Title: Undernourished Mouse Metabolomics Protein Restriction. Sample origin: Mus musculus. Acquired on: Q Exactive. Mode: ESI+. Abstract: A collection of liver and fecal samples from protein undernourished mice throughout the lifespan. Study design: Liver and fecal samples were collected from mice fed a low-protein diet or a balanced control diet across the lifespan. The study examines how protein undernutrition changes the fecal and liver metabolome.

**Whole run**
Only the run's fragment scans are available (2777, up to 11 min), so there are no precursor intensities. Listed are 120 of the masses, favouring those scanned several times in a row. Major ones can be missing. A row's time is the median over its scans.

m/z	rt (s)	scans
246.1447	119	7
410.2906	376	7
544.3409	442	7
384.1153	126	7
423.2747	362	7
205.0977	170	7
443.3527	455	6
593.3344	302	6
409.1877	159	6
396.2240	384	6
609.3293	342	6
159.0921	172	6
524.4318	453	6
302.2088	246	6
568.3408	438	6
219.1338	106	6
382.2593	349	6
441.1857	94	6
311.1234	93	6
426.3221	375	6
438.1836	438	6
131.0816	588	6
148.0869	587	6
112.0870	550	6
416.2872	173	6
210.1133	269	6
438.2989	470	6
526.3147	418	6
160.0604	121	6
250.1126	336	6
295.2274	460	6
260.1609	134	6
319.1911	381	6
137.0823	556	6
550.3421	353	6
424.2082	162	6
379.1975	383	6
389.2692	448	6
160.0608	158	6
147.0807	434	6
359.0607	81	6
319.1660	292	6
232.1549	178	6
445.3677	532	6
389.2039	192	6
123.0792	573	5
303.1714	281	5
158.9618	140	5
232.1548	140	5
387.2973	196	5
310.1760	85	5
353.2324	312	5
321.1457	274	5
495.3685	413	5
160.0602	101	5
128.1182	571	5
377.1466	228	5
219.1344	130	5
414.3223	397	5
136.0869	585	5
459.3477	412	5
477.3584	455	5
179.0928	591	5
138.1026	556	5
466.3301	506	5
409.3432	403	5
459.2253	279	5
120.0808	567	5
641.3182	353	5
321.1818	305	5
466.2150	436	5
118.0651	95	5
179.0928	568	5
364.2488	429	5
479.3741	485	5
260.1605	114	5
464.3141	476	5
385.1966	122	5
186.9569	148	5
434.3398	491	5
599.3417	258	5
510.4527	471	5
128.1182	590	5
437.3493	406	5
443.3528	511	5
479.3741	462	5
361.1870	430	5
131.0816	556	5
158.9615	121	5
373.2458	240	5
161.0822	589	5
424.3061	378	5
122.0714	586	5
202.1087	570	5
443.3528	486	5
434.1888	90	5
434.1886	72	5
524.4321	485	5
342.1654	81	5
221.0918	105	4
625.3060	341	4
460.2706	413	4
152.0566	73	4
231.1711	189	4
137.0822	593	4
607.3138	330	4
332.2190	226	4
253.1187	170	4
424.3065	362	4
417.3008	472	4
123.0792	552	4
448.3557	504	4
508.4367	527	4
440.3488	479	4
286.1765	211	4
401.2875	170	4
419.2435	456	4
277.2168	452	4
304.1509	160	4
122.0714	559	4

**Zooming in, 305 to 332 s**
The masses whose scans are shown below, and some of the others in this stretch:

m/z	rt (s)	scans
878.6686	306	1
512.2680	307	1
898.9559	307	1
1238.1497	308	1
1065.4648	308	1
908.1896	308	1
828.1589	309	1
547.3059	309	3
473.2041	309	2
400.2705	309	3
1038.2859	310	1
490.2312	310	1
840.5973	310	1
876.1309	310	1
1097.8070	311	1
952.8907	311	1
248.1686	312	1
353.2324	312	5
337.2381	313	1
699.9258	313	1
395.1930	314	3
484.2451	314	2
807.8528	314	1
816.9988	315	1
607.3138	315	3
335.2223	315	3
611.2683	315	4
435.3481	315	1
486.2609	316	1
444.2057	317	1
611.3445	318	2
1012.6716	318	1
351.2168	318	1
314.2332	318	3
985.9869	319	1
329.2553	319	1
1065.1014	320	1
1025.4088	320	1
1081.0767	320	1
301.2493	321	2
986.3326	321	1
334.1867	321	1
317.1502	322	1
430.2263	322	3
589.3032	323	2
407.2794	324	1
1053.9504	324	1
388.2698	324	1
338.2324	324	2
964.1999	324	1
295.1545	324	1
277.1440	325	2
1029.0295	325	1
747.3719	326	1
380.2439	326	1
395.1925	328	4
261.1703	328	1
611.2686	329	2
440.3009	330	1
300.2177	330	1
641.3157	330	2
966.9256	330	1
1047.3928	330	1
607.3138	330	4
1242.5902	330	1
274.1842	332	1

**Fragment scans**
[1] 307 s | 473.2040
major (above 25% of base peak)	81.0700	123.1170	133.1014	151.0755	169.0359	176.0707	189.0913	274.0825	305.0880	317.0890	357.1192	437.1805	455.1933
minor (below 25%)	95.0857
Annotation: Neutral losses: H2O to 455.1933. By mass alone: 133.1014 C10H13+, 123.1170 C9H15+, 95.0857 C7H11+, 81.0700 C6H9+. Formula candidates: C23H29N4O7+, score 0.47. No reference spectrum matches.

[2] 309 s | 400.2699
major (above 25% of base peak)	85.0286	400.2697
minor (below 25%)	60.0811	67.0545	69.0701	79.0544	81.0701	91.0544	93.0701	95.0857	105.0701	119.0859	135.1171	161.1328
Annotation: Fragments are those of a acylcarnitine. Mass fits CAR 14:2;O2, C21H37NO6, as [M+H]+.

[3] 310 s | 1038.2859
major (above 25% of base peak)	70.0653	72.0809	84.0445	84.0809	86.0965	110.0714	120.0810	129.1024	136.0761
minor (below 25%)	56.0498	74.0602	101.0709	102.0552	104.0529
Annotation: By mass alone: 129.1024 C6H13N2O+, 86.0965 C5H12N+, 84.0809 C5H10N+, 84.0445 C4H6NO+, 70.0653 C4H8N+. No confident formula. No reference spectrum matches.

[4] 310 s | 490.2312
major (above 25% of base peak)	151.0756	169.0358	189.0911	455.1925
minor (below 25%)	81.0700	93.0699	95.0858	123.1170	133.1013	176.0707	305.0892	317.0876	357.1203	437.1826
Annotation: Neutral losses: H2O + NH3 to 455.1925. By mass alone: 133.1013 C10H13+, 123.1170 C9H15+, 95.0858 C7H11+, 93.0699 C7H9+, 81.0700 C6H9+. No confident formula. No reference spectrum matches.

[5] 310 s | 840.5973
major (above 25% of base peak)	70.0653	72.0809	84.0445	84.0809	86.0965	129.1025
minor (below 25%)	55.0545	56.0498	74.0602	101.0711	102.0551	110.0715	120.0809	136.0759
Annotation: By mass alone: 129.1025 C6H13N2O+, 86.0965 C5H12N+, 84.0809 C5H10N+, 84.0445 C4H6NO+, 70.0653 C4H8N+. No confident formula. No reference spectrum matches.

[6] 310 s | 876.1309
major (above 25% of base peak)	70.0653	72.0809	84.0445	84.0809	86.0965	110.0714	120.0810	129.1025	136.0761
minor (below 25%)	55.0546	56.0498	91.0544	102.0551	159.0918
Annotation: By mass alone: 86.0965 C5H12N+, 84.0809 C5H10N+, 84.0445 C4H6NO+, 72.0809 C4H10N+, 70.0653 C4H8N+. No confident formula. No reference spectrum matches.

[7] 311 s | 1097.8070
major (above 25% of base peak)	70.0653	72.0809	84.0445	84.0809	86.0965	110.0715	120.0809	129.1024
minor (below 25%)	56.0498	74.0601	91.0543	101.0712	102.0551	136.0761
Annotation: By mass alone: 120.0809 C8H10N+, 86.0965 C5H12N+, 84.0809 C5H10N+, 84.0445 C4H6NO+, 70.0653 C4H8N+. No confident formula. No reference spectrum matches.

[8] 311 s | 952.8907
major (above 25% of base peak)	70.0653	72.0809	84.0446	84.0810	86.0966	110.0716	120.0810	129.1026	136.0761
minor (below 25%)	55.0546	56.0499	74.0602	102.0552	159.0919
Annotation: By mass alone: 86.0966 C5H12N+, 84.0810 C5H10N+, 84.0446 C4H6NO+, 72.0809 C4H10N+, 70.0653 C4H8N+. No confident formula. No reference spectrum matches.

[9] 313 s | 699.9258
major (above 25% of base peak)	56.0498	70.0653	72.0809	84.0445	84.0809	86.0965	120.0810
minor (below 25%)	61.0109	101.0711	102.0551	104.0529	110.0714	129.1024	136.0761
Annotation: By mass alone: 120.0810 C8H10N+, 86.0965 C5H12N+, 84.0445 C4H6NO+, 72.0809 C4H10N+, 70.0653 C4H8N+. No confident formula. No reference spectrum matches.

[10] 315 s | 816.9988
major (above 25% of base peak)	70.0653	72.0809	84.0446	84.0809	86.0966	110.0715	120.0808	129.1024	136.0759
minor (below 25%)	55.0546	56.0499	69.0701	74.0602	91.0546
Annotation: By mass alone: 86.0966 C5H12N+, 84.0809 C5H10N+, 84.0446 C4H6NO+, 72.0809 C4H10N+, 70.0653 C4H8N+. No confident formula. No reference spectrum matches.

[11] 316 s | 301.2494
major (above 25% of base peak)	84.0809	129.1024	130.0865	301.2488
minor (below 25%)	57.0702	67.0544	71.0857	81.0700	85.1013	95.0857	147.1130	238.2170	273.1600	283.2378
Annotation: Likely formula C16H32N2O3 ([M+H]+, ion C16H33N2O3+). Estimated probability 0.99. Likely class: Carboxylic acids and derivatives.

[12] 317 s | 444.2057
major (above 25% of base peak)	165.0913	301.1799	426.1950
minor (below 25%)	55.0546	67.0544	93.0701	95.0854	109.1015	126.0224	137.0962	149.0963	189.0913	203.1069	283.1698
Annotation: Tentative composition C21H34NO7S+. Another ion of the same compound would help confirm this. Estimated probability 0.57.

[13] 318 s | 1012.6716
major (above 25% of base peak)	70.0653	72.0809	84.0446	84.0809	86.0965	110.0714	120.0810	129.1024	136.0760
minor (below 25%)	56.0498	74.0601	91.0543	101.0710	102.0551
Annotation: By mass alone: 120.0810 C8H10N+, 86.0965 C5H12N+, 84.0809 C5H10N+, 72.0809 C4H10N+, 70.0653 C4H8N+. No confident formula. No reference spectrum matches.

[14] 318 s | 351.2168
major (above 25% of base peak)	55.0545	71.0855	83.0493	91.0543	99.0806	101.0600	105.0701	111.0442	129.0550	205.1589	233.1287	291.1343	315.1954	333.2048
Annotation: Ion formula C20H31O5+; adduct and structure open. Estimated probability 1.00.

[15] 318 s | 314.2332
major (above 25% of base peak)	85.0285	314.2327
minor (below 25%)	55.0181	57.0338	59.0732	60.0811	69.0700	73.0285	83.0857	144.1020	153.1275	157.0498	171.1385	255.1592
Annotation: acylcarnitine; CAR 10:1; C17H31NO4; [M+H]+.

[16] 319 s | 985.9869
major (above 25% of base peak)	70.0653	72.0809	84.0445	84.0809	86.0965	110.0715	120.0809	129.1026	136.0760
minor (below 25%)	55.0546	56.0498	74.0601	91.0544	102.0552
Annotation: By mass alone: 120.0809 C8H10N+, 86.0965 C5H12N+, 84.0809 C5H10N+, 84.0445 C4H6NO+, 70.0653 C4H8N+. No confident formula. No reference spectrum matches.

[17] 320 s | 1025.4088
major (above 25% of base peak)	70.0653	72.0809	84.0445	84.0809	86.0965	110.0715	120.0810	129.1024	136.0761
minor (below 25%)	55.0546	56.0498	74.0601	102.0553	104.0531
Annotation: By mass alone: 120.0810 C8H10N+, 86.0965 C5H12N+, 84.0809 C5H10N+, 84.0445 C4H6NO+, 70.0653 C4H8N+. No confident formula. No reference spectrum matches.

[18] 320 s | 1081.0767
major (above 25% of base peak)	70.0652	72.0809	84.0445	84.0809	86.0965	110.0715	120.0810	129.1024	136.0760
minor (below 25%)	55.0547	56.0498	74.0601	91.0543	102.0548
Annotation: By mass alone: 120.0810 C8H10N+, 86.0965 C5H12N+, 84.0809 C5H10N+, 84.0445 C4H6NO+, 70.0652 C4H8N+. No confident formula. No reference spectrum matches.

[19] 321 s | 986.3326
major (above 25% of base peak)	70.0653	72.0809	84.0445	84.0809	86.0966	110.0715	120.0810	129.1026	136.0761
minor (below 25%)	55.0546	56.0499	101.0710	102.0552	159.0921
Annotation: By mass alone: 120.0810 C8H10N+, 86.0966 C5H12N+, 84.0809 C5H10N+, 84.0445 C4H6NO+, 70.0653 C4H8N+. No confident formula. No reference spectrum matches.

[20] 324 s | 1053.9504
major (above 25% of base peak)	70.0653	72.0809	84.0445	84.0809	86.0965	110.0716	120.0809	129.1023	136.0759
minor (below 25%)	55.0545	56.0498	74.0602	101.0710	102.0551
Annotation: By mass alone: 120.0809 C8H10N+, 86.0965 C5H12N+, 84.0809 C5H10N+, 72.0809 C4H10N+, 70.0653 C4H8N+. No confident formula. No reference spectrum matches.

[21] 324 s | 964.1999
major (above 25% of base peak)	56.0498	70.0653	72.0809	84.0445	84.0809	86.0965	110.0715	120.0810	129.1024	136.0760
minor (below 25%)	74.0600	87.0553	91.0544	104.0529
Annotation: By mass alone: 120.0810 C8H10N+, 86.0965 C5H12N+, 84.0809 C5H10N+, 72.0809 C4H10N+, 70.0653 C4H8N+. No confident formula. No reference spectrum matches.

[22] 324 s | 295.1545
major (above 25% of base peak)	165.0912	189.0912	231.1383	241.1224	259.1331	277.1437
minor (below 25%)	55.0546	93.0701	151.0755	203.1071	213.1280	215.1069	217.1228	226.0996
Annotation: Likely formula C16H22O5 ([M+H]+, ion C16H23O5+). Estimated probability 0.76.
Possible structures for C16H22O5 [M+H]+ (probability):
  Tocopheronic acid, CC1=C(C)C(=O)C(CCC(C)(O)CCC(=O)O)=C(C)C1=O 48%
  other 52%

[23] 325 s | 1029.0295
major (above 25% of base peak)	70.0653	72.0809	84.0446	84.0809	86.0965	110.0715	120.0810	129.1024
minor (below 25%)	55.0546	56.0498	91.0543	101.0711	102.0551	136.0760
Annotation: By mass alone: 120.0810 C8H10N+, 86.0965 C5H12N+, 84.0809 C5H10N+, 72.0809 C4H10N+, 70.0653 C4H8N+. No confident formula. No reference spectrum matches.

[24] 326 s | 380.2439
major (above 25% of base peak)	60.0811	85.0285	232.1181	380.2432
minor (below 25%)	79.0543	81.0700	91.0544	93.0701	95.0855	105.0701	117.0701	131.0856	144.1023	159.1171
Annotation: [M+H]+ of CAR 14:4;O, C21H33NO5 (rule-based lipid annotation). The places of the oxygens and of any double bond are not determined.

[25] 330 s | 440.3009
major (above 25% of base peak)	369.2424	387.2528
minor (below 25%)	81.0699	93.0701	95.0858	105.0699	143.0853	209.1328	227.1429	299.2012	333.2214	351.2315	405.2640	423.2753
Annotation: Likely formula C24H38O6 ([M+NH4]+, ion C24H42NO6+). Estimated probability 0.98. Likely class: Steroids and steroid derivatives.

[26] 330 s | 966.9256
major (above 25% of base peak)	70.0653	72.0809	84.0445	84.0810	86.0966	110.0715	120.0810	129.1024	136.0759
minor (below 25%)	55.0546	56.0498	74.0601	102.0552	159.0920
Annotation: By mass alone: 120.0810 C8H10N+, 86.0966 C5H12N+, 84.0810 C5H10N+, 72.0809 C4H10N+, 70.0653 C4H8N+. No confident formula. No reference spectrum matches.

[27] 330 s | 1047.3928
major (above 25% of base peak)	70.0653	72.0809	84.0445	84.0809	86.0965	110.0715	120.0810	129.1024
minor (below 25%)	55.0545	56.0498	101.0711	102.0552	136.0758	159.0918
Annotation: By mass alone: 120.0810 C8H10N+, 110.0715 C5H8N3+, 86.0965 C5H12N+, 84.0809 C5H10N+, 70.0653 C4H8N+. No confident formula. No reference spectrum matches.

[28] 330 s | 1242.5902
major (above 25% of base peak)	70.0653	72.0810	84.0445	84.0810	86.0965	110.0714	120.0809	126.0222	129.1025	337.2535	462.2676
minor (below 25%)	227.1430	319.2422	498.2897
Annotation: By mass alone: 120.0809 C8H10N+, 86.0965 C5H12N+, 84.0810 C5H10N+, 72.0810 C4H10N+, 70.0653 C4H8N+. No confident formula. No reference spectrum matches.

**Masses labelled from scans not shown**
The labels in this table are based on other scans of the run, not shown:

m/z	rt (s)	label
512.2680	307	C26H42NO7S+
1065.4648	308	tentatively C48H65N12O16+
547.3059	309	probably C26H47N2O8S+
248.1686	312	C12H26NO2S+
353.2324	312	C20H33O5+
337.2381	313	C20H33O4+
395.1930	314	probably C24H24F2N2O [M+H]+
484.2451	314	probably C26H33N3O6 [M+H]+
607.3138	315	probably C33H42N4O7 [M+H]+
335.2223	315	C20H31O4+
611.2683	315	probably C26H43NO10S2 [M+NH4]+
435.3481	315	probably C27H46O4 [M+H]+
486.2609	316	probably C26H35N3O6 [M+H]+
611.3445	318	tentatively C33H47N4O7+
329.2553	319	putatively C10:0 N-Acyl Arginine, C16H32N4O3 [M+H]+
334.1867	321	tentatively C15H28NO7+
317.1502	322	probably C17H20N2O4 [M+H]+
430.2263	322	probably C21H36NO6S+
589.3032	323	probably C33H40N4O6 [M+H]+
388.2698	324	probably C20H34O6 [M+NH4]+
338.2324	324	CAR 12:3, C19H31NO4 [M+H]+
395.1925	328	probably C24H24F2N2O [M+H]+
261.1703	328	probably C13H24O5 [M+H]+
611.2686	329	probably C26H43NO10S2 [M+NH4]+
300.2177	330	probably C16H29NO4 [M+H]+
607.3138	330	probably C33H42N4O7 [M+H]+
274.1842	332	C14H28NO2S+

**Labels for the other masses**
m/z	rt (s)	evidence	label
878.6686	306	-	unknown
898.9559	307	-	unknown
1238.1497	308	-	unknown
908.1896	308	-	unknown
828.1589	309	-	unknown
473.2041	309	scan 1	unknown
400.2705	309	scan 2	CAR 14:2;O2, C21H37NO6 [M+H]+
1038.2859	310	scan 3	unknown
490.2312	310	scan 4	unknown
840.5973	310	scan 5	unknown
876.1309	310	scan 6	unknown
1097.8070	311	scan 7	unknown
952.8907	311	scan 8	unknown
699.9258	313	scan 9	unknown
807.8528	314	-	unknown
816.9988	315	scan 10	unknown
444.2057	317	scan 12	tentatively C21H34NO7S+
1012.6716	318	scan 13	unknown
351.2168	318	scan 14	C20H31O5+
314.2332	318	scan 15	CAR 10:1, C17H31NO4 [M+H]+
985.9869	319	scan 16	unknown
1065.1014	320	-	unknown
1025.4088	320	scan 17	unknown
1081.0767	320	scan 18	unknown
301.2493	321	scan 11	probably C16H32N2O3 [M+H]+
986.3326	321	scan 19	unknown
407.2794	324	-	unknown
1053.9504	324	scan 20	unknown
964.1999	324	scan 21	unknown
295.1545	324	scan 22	probably C16H22O5 [M+H]+
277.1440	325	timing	probably [M+H-H2O]+ of the molecule that gives 295.1545 (C16H22O5)
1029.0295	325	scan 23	unknown
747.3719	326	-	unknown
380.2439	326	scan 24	CAR 14:4;O, C21H33NO5 [M+H]+
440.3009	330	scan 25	probably C24H38O6 [M+NH4]+
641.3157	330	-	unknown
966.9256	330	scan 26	unknown
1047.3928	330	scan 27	unknown
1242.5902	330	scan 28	unknown

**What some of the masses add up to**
- At 324 s, 2 masses probably come from one molecule, C16H22O5: 295.1545 [M+H]+ and 277.1440 [M+H-H2O]+.